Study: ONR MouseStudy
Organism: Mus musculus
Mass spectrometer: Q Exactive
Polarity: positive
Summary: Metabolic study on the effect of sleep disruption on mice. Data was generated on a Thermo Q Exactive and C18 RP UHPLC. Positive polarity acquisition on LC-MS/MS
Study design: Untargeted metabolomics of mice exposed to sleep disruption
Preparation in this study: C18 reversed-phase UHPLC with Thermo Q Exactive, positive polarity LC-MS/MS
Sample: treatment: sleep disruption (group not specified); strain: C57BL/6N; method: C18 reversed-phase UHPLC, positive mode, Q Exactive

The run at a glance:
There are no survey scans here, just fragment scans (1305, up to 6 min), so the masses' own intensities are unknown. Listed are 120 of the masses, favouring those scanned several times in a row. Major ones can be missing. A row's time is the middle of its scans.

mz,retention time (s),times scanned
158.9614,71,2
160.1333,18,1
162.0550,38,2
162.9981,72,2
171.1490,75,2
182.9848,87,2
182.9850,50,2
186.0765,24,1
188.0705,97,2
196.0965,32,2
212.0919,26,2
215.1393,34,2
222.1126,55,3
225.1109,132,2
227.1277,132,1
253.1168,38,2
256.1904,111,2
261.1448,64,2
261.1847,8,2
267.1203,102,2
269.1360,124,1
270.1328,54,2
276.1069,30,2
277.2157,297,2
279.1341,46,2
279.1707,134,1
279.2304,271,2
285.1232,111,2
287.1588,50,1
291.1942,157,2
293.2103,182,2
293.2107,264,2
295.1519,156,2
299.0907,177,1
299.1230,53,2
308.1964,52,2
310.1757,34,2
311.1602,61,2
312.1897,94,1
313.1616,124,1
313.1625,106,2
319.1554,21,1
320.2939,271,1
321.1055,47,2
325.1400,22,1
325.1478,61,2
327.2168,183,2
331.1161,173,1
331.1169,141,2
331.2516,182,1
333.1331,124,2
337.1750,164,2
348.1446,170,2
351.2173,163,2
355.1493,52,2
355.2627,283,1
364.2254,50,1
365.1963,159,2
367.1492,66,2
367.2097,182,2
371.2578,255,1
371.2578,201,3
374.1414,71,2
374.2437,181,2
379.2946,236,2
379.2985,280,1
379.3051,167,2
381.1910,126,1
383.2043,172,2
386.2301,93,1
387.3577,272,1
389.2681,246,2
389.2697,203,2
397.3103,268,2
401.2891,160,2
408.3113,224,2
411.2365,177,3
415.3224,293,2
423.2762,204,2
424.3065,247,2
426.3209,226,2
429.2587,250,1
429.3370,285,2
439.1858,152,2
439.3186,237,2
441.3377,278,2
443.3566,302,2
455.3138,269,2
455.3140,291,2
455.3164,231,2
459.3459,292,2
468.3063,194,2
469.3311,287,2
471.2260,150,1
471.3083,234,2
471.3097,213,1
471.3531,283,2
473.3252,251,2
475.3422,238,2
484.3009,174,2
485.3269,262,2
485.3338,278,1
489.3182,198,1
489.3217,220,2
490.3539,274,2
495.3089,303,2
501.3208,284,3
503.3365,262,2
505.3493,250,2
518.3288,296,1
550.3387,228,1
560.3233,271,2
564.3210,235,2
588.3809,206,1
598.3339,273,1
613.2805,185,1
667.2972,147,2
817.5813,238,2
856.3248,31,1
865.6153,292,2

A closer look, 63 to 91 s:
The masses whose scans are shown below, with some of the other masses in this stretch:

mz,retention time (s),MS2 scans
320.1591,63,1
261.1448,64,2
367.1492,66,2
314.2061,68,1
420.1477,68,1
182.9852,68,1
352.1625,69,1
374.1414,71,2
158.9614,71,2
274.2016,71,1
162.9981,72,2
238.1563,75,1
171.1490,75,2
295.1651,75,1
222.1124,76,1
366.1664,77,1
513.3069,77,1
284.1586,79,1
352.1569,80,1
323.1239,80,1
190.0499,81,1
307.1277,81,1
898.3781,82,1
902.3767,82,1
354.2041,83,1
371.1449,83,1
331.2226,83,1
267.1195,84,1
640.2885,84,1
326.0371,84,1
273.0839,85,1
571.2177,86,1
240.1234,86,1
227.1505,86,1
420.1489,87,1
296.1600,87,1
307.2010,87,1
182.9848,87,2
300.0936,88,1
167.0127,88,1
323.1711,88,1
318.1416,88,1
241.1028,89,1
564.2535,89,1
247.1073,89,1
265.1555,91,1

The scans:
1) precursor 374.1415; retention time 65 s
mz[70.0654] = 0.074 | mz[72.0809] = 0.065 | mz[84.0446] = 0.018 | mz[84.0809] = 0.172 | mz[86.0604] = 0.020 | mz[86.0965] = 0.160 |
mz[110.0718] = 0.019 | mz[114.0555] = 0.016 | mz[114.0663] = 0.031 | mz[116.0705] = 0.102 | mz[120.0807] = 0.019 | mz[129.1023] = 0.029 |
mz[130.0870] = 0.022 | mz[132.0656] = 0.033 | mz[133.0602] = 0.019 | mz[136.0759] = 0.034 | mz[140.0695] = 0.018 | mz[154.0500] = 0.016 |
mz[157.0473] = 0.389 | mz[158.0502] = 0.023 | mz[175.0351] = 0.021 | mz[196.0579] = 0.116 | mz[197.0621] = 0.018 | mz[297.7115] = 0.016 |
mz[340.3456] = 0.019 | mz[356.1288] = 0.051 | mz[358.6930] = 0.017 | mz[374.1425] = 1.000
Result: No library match. Formula: undetermined. By mass alone: 136.0759 C8H10NO+, 132.0656 C5H10NO3+, 130.0870 C6H12NO2+, 116.0705 C5H10NO2+, 86.0965 C5H12N+, 86.0604 C4H8NO+, 84.0809 C5H10N+, 72.0809 C4H10N+, 70.0654 C4H8N+.

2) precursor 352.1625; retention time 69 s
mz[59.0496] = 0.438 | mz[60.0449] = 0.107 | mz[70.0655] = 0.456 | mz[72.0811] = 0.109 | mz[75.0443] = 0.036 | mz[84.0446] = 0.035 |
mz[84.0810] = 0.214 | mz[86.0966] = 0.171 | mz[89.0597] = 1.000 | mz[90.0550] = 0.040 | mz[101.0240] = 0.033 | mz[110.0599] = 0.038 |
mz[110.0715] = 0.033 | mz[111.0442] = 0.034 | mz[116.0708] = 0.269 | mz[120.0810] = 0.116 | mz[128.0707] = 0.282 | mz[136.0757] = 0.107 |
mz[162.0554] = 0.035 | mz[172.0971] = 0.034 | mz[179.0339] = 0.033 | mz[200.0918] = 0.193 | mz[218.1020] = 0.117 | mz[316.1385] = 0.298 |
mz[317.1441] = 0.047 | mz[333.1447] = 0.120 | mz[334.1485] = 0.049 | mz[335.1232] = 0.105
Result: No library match. Tentative formulas, best first: C13H27N3O6P+ 0.33. By mass alone: 120.0810 C8H10N+, 116.0708 C5H10NO2+, 89.0597 C4H9O2+, 86.0966 C5H12N+, 84.0810 C5H10N+, 72.0811 C4H10N+, 70.0655 C4H8N+, 60.0449 C2H6NO+, 59.0496 C3H7O+.

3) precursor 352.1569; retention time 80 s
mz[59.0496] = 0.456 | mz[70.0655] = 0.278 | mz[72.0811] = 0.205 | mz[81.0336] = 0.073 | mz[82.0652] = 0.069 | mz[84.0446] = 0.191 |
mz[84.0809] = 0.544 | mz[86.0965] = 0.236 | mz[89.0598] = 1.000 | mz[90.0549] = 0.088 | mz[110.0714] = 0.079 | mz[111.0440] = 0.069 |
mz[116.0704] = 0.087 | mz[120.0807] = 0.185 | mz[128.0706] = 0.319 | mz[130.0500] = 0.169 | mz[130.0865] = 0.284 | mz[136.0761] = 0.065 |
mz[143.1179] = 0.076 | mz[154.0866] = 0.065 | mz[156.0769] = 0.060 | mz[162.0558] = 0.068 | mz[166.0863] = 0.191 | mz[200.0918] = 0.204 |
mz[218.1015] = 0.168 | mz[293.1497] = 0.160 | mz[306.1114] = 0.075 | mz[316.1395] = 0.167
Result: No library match. Formula: undetermined. By mass alone: 154.0866 C8H12NO2+, 136.0761 C8H10NO+, 130.0865 C6H12NO2+, 130.0500 C5H8NO3+, 120.0807 C8H10N+, 116.0704 C5H10NO2+, 90.0549 C3H8NO2+, 89.0598 C4H9O2+, 86.0965 C5H12N+, 84.0809 C5H10N+, 84.0446 C4H6NO+, 82.0652 C5H8N+, 81.0336 C5H5O+, 72.0811 C4H10N+, 70.0655 C4H8N+, 59.0496 C3H7O+.

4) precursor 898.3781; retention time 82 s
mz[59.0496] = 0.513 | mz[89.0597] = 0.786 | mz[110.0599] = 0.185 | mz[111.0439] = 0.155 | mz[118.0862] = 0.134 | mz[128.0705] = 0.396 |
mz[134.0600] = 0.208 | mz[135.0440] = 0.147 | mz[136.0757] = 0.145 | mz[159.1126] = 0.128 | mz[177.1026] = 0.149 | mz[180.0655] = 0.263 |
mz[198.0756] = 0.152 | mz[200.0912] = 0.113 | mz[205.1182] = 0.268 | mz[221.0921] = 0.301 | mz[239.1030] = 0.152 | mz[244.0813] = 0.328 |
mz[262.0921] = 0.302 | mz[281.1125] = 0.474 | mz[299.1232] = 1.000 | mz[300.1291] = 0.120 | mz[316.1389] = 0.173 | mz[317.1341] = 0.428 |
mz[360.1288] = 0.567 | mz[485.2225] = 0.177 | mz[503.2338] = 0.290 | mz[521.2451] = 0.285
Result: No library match. Formula: undetermined. By mass alone: 118.0862 C5H12NO2+, 89.0597 C4H9O2+, 59.0496 C3H7O+.

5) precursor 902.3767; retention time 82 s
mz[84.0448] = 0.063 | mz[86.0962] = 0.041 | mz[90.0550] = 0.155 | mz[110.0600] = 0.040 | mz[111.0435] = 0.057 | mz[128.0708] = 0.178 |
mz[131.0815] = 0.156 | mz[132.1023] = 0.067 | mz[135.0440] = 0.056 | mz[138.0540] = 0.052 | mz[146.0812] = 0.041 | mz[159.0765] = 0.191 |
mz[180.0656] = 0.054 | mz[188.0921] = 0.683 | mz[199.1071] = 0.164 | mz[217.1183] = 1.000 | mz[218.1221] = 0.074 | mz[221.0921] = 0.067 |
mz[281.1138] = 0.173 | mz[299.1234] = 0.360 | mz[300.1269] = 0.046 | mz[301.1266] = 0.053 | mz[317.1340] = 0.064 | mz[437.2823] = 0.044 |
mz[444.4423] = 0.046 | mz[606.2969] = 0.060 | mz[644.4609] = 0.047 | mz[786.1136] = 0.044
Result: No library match. Formula: undetermined. By mass alone: 132.1023 C6H14NO2+, 131.0815 C5H11N2O2+, 128.0708 C6H10NO2+, 90.0550 C3H8NO2+, 84.0448 C4H6NO+.

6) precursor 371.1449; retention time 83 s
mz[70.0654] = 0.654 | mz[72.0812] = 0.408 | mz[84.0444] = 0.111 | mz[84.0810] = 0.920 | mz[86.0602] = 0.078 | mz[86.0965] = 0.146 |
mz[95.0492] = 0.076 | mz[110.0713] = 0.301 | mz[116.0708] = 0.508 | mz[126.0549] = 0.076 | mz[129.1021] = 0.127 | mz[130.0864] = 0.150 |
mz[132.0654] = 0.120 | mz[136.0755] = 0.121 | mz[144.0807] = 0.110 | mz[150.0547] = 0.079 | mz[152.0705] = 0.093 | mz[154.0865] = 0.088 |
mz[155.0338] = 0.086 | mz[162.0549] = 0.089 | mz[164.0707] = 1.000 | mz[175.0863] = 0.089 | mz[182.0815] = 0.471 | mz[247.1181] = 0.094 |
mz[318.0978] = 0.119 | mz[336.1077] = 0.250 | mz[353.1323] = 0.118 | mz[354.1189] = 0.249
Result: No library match. Tentative formulas, best first: C16H23N2O8+ 0.85. Top candidate: [M+H]+ of C16H22N2O8. If C16H23N2O8+: assigned ions: 354.1189 C16H20NO8+, 353.1323 C16H21N2O7+, 336.1077 C16H18NO7+, 318.0978 C16H16NO6+, 247.1181 C11H19O6+, 182.0815 C9H12NO3+, 175.0863 C10H11N2O+, 164.0707 C9H10NO2+, 162.0549 C9H8NO2+, 155.0338 C7H7O4+, 154.0865 C8H12NO2+, 152.0705 C8H10NO2+, 150.0547 C8H8NO2+, 144.0807 C10H10N+, 136.0755 C8H10NO+, 132.0654 C5H10NO3+, 130.0864 C6H12NO2+, 129.1021 C6H13N2O+, 126.0549 C6H8NO2+, 116.0708 C5H10NO2+, 95.0492 C6H7O+, 86.0965 C5H12N+, 86.0602 C4H8NO+, 84.0810 C5H10N+, 84.0444 C4H6NO+, 72.0812 C4H10N+, 70.0654 C4H8N+. Precursor loses NH3 to 354.1189, H2O + NH3 to 336.1077.

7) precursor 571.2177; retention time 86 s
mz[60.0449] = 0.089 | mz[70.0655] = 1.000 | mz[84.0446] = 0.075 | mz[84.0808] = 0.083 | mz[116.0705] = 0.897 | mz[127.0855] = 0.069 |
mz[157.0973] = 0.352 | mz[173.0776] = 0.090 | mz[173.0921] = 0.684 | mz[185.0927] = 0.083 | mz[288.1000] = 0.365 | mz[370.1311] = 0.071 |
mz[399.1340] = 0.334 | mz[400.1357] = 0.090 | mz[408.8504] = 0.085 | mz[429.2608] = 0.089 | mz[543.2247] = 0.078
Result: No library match. Formula: undetermined. By mass alone: 173.0921 C7H13N2O3+, 116.0705 C5H10NO2+, 84.0808 C5H10N+, 84.0446 C4H6NO+, 70.0655 C4H8N+, 60.0449 C2H6NO+.

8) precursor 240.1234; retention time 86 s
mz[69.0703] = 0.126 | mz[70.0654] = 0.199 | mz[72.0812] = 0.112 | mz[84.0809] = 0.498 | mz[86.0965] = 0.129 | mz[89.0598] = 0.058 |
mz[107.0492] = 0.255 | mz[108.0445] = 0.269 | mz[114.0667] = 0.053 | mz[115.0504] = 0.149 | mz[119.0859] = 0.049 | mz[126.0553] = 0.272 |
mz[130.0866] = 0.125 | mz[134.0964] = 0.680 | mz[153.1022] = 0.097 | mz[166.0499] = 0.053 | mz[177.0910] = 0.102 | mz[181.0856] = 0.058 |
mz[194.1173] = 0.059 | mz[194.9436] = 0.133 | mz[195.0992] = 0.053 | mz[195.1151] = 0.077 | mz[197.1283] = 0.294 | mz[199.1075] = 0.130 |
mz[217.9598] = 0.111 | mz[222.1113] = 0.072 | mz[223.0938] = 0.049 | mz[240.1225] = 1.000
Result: Composition C12H18NO4+; not identified further. This scan alone may not settle the call. Estimated probability 0.96.
Chance of each structure for C12H17NO4 [M+H]+: CCc1c(O)c(=O)ccn1CCCCC(=O)O (in silico): 0.16 | not listed: 0.84
Assigned peaks: 69.0703 C5H9+ (C7H9NO4 lost) | 70.0654 C4H8N+ (C8H10O4 lost) | 72.0812 C4H10N+ (C8H8O4 lost) | 84.0809 C5H10N+ (C7H8O4 lost) | 86.0965 C5H12N+ (C7H6O4 lost) | 89.0598 C4H9O2+ (C8H9NO2 lost) | 107.0492 C7H7O+ (C5H11NO3 lost) | 108.0445 C6H6NO+ (C6H12O3 lost) | 119.0859 C9H11+ (C3H7NO4 lost) | 126.0553 C6H8NO2+ (C6H10O2 lost) | 130.0866 C6H12NO2+ (C6H6O2 lost) | 134.0964 C9H12N+ (C3H6O4 lost) | 166.0499 C8H8NO3+ (C4H10O lost) | 177.0910 C11H13O2+ (CH5NO2 lost) | 181.0856 C10H13O3+ (C2H5NO lost) | 194.1173 C11H16NO2+ (CH2O2 lost) | 222.1113 C12H16NO3+ (H2O lost) | 240.1225 C12H18NO4+ precursor

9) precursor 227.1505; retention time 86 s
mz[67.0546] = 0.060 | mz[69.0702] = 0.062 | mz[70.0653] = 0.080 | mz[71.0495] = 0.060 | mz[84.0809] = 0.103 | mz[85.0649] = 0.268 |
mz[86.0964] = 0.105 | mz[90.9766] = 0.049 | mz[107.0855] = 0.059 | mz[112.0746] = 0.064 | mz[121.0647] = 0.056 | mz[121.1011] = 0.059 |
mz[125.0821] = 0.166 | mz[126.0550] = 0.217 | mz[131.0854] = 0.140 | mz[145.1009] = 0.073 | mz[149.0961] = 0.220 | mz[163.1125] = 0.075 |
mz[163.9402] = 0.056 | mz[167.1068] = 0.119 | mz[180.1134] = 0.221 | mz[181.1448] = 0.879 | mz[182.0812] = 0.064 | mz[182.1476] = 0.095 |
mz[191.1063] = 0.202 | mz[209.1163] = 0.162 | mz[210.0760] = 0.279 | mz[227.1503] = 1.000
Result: Tentative composition C10H19N4O2+. Estimated probability 0.54.
Assigned peaks: 67.0546 C5H7+ (C5H12N4O2 lost) | 69.0702 C5H9+ (C5H10N4O2 lost) | 70.0653 C4H8N+ (C6H11N3O2 lost) | 71.0495 C4H7O+ (C6H12N4O lost) | 84.0809 C5H10N+ (C5H9N3O2 lost) | 85.0649 C5H9O+ (C5H10N4O lost) | 86.0964 C5H12N+ (C5H7N3O2 lost) | 107.0855 C8H11+ (C2H8N4O2 lost) | 121.0647 C8H9O+ (C2H10N4O lost) | 125.0821 C5H9N4+ (C5H10O2 lost) | 126.0550 C6H8NO2+ (C4H11N3 lost) | 180.1134 C9H14N3O+ (CH5NO lost) | 181.1448 C9H17N4+ (CH2O2 lost) | 191.1063 C10H13N3O+• | 209.1163 C10H15N3O2+• | 227.1503 C10H19N4O2+ precursor

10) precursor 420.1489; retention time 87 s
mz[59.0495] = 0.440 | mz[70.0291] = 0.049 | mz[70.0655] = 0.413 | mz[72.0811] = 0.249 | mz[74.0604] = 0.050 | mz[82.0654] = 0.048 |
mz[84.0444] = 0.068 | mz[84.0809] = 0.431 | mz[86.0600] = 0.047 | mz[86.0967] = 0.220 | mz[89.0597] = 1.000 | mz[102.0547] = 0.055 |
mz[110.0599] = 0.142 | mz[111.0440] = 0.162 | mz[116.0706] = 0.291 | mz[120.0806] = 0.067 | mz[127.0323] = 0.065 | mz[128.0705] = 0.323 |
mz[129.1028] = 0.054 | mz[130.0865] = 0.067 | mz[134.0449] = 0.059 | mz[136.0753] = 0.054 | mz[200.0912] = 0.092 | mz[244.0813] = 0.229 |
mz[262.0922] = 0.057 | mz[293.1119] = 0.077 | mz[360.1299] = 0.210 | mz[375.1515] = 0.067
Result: Tentative composition C17H26NO11+. Estimated probability 0.59.
Assigned peaks: 59.0495 C3H7O+ | 70.0291 C3H4NO+ | 70.0655 C4H8N+ | 72.0811 C4H10N+ | 74.0604 C3H8NO+ | 82.0654 C5H8N+ | 84.0444 C4H6NO+ | 84.0809 C5H10N+ | 86.0600 C4H8NO+ | 86.0967 C5H12N+ | 89.0597 C4H9O2+ | 102.0547 C4H8NO2+ | 110.0599 C6H8NO+ | 111.0440 C6H7O2+ | 116.0706 C5H10NO2+ | 120.0806 C8H10N+ | 128.0705 C6H10NO2+ | 130.0865 C6H12NO2+ | 134.0449 C4H8NO4+ | 136.0753 C8H10NO+ | 200.0912 C9H14NO4+ | 244.0813 C10H14NO6+ (C7H12O5 lost) | 262.0922 C10H16NO7+ (C7H10O4 lost) | 360.1299 C15H22NO9+ (C2H4O2 lost)

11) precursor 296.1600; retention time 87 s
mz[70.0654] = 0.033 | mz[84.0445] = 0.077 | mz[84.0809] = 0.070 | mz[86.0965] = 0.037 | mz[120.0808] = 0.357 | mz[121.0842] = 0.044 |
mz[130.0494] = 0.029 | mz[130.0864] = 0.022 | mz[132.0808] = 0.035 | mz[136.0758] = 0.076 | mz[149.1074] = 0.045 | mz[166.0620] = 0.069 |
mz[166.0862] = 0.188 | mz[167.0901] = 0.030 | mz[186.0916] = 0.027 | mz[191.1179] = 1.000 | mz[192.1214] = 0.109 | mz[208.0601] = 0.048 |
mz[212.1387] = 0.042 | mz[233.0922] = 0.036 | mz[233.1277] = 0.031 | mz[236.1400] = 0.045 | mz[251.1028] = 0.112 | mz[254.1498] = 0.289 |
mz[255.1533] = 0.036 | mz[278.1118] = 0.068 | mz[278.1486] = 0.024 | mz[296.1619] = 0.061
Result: Likely formula C14H18N2O4 ([M+NH4]+, ion C14H22N3O4+). Estimated probability 0.86.
Chance of each structure for C14H18N2O4 [M+NH4]+: 2-(2-acetamidopropanoylamino)-3-phenylpropanoic acid, CC(=O)NC(C)C(=O)NC(Cc1ccccc1)C(=O)O: 0.10 | not listed: 0.90
Assigned peaks: 84.0445 C4H6NO+ | 84.0809 C5H10N+ | 120.0808 C8H10N+ (C6H12N2O4 lost) | 136.0758 C8H10NO+ (C6H12N2O3 lost) | 149.1074 C9H13N2+ (C5H9NO4 lost) | 166.0862 C9H12NO2+ (C5H10N2O2 lost) | 191.1179 C11H15N2O+ (C3H7NO3 lost) | 208.0601 C10H10NO4+ (C4H12N2 lost) | 212.1387 C10H18N3O2+ (C4H4O2 lost) | 236.1400 C12H18N3O2+ (C2H4O2 lost) | 251.1028 C12H15N2O4+ (C2H7N lost) | 254.1498 C12H20N3O3+ (C2H2O lost) | 296.1619 C14H22N3O4+ precursor

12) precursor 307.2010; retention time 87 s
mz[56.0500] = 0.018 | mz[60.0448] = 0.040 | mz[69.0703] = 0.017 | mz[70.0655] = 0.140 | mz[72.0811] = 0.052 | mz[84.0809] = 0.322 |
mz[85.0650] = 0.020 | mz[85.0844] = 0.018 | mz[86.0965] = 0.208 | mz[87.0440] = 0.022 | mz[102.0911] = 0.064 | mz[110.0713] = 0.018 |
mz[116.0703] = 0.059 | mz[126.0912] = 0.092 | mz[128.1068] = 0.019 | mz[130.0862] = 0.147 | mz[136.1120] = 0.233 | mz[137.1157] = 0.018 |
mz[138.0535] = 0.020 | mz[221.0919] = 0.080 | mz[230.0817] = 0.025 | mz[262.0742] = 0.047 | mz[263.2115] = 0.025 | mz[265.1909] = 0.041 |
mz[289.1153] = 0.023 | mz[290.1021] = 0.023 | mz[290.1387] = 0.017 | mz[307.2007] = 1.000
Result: Likely formula C17H26N2O3 ([M+H]+, ion C17H27N2O3+). Estimated probability 0.78.
Chance of each structure for C17H26N2O3 [M+H]+: CC(=O)NC(CCCCNCCCc1ccccc1)C(=O)O (in silico): 0.15 | not listed: 0.85
Assigned peaks: 56.0500 C3H6N+ | 60.0448 C2H6NO+ | 69.0703 C5H9+ | 70.0655 C4H8N+ | 72.0811 C4H10N+ | 84.0809 C5H10N+ | 85.0650 C5H9O+ | 86.0965 C5H12N+ | 87.0440 C4H7O2+ | 102.0911 C5H12NO+ | 116.0703 C5H10NO2+ (C12H17NO lost) | 126.0912 C7H12NO+ (C10H15NO2 lost) | 128.1068 C7H14NO+ (C10H13NO2 lost) | 130.0862 C6H12NO2+ (C11H15NO lost) | 136.1120 C9H14N+ (C8H13NO3 lost) | 221.0919 C11H13N2O3+ (C6H14 lost) | 263.2115 C16H27N2O+ (CO2 lost) | 265.1909 C15H25N2O2+ (C2H2O lost) | 307.2007 C17H27N2O3+ precursor

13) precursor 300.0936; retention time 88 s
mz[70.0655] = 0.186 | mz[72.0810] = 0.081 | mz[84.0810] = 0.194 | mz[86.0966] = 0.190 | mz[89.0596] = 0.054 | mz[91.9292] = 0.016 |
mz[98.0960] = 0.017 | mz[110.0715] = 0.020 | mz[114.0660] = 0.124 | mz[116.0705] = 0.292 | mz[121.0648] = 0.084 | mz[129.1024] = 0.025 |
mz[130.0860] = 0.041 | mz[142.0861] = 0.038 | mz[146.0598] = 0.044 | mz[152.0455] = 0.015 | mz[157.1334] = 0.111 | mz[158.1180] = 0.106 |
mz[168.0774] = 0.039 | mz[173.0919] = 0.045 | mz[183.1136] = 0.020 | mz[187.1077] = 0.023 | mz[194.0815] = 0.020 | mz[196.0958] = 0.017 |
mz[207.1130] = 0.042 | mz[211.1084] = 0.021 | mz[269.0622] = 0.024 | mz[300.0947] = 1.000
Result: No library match. Tentative formulas, best first: C10H14N5O6+ 0.86. Top candidate: [M+H]+ of C10H13N5O6. If C10H14N5O6+: peaks explained: 173.0919 C7H13N2O3+, 168.0774 C7H10N3O2+, 152.0455 C6H6N3O2+, 142.0861 C7H12NO2+, 130.0860 C6H12NO2+, 116.0705 C5H10NO2+, 114.0660 C4H8N3O+, 110.0715 C5H8N3+, 98.0960 C6H12N+, 89.0596 C4H9O2+, 84.0810 C5H10N+, 72.0810 C4H10N+, 70.0655 C4H8N+.

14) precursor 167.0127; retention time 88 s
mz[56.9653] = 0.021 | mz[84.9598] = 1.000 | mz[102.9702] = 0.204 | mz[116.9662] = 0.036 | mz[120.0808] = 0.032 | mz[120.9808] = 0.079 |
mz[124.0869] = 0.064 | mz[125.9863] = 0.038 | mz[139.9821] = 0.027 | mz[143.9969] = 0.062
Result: Probably not a sample metabolite as such: calcium adduct ion, CaC5H7N2O2+. Estimated probability 0.86.

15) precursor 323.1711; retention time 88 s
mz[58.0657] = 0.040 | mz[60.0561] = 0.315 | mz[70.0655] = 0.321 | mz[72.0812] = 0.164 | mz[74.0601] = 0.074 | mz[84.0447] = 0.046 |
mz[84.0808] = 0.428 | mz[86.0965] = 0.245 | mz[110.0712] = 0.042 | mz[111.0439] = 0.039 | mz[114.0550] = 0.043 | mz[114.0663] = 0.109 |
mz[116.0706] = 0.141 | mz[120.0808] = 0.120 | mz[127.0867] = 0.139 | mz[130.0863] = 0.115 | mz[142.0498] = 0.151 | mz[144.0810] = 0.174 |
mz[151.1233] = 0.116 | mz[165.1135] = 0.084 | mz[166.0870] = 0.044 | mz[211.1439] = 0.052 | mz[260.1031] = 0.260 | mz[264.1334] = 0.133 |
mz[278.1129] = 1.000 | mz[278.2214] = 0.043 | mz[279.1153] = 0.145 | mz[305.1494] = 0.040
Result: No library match. Tentative formulas, best first: C15H23N4O4+ 0.24. Precursor loses C2H7N to 278.1129. By mass alone: 151.1233 C9H15N2+, 144.0810 C10H10N+, 142.0498 C6H8NO3+, 120.0808 C8H10N+, 116.0706 C5H10NO2+, 86.0965 C5H12N+, 84.0808 C5H10N+, 74.0601 C3H8NO+, 72.0812 C4H10N+, 70.0655 C4H8N+.

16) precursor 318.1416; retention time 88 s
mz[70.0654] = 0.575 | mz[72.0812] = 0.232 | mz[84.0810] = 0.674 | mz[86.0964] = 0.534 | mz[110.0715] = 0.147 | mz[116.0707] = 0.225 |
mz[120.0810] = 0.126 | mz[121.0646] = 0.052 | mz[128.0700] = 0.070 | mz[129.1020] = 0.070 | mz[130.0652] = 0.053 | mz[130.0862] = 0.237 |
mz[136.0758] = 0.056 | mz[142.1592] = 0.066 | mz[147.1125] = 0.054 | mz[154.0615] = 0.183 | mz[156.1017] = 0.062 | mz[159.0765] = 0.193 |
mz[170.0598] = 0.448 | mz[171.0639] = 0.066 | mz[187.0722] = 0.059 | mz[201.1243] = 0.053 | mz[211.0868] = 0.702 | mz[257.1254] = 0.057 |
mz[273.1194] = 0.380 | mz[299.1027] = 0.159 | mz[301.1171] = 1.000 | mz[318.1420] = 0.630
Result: Composition C14H21N3NaO4+; not identified further. This ion alone may not settle the call. Estimated probability 0.91.
Assigned peaks: 70.0654 C4H8N+ | 72.0812 C4H10N+ | 84.0810 C5H10N+ | 86.0964 C5H12N+ | 110.0715 C5H8N3+ | 116.0707 C5H10NO2+ | 120.0810 C8H10N+ (C6H11N2NaO4 lost) | 121.0646 C8H9O+ (C6H12N3NaO3 lost) | 128.0700 C6H10NO2+ (C8H11N2NaO2 lost) | 129.1020 C6H13N2O+ (C8H8NNaO3 lost) | 130.0652 C9H8N+ (C5H13N2NaO4 lost) | 130.0862 C6H12NO2+ (C8H9N2NaO2 lost) | 136.0758 C8H10NO+ (C6H11N2NaO3 lost) | 147.1125 C6H15N2O2+ (C8H6NNaO2 lost) | 154.0615 C6H8N3O2+ (C8H13NaO2 lost) | 156.1017 C8H14NO2+ (C6H7N2NaO2 lost) | 159.0765 C6H11N2O3+ (C8H10NNaO lost) | 170.0598 C11H8NO+ | 211.0868 C13H11N2O+ | 257.1254 C13H18N2NaO2+ (CH3NO2 lost) | 273.1194 C13H18N2NaO3+ (CH3NO lost) | 301.1171 C14H18N2NaO4+ (NH3 lost) | 318.1420 C14H21N3NaO4+ precursor

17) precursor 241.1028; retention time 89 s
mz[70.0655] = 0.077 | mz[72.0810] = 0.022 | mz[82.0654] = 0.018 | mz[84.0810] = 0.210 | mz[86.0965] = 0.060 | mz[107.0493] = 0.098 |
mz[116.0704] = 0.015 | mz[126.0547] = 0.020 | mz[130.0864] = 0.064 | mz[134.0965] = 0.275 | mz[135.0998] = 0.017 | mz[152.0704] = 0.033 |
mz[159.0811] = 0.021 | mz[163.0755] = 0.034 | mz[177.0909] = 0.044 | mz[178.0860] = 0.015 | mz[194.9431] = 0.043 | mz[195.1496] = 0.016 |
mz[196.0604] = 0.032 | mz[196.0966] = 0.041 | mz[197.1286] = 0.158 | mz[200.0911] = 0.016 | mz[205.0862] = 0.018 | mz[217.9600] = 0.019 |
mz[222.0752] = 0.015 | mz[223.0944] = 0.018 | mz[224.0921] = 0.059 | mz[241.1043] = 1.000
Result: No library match. Formula: undetermined. By mass alone: 70.0655 C4H8N+.

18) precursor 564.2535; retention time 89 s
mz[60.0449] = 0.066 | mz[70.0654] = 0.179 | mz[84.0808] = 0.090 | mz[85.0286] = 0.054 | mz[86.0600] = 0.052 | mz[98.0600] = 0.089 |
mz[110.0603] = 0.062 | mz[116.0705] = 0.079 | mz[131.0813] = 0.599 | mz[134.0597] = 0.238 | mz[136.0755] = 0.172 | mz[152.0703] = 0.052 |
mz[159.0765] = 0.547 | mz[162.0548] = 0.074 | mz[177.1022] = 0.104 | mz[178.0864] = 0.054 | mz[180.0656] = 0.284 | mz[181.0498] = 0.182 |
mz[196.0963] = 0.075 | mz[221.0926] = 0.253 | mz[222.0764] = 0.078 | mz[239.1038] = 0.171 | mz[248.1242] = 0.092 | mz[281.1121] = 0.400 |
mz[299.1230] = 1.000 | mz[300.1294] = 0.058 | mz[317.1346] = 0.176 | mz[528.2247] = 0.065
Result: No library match. Formula: undetermined. By mass alone: 131.0813 C5H11N2O2+, 116.0705 C5H10NO2+, 110.0603 C6H8NO+, 86.0600 C4H8NO+, 85.0286 C4H5O2+, 84.0808 C5H10N+, 70.0654 C4H8N+, 60.0449 C2H6NO+.

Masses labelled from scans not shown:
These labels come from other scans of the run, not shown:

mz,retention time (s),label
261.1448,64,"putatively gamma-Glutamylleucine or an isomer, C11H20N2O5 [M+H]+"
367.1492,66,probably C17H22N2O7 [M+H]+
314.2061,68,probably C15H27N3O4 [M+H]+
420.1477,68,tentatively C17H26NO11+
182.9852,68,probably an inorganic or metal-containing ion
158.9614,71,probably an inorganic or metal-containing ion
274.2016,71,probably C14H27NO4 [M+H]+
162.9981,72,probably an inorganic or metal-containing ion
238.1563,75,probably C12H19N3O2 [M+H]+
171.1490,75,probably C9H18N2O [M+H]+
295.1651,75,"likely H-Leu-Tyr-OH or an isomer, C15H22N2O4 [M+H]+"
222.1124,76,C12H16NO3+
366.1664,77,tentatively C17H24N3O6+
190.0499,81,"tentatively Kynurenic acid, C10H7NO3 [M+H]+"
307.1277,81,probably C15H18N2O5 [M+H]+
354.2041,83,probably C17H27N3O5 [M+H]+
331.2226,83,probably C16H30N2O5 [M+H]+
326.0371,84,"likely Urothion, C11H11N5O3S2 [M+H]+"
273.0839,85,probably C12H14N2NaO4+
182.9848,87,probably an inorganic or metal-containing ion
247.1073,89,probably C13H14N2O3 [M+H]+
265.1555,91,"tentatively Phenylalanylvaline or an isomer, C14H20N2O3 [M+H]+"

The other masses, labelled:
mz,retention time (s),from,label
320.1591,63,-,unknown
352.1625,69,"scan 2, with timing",probably [M+K]+ of the molecule that gives 314.2061 (C15H27N3O4)
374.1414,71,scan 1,unknown
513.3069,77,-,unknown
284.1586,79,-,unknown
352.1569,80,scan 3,unknown
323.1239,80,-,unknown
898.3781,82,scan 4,unknown
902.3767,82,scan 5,unknown
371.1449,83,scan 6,unknown
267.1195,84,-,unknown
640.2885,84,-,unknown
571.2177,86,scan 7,unknown
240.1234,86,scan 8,probably C12H18NO4+
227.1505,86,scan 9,tentatively C10H19N4O2+
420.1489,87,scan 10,tentatively C17H26NO11+
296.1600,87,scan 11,probably C14H18N2O4 [M+NH4]+
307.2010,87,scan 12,probably C17H26N2O3 [M+H]+
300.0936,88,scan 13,unknown
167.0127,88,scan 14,probably a calcium adduct ion
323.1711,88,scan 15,unknown
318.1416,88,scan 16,probably C14H21N3NaO4+
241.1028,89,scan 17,unknown
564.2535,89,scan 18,unknown

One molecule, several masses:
- At 68 s, 2 masses probably come from one molecule, C15H27N3O4: 314.2061 [M+H]+ and 352.1625 [M+K]+.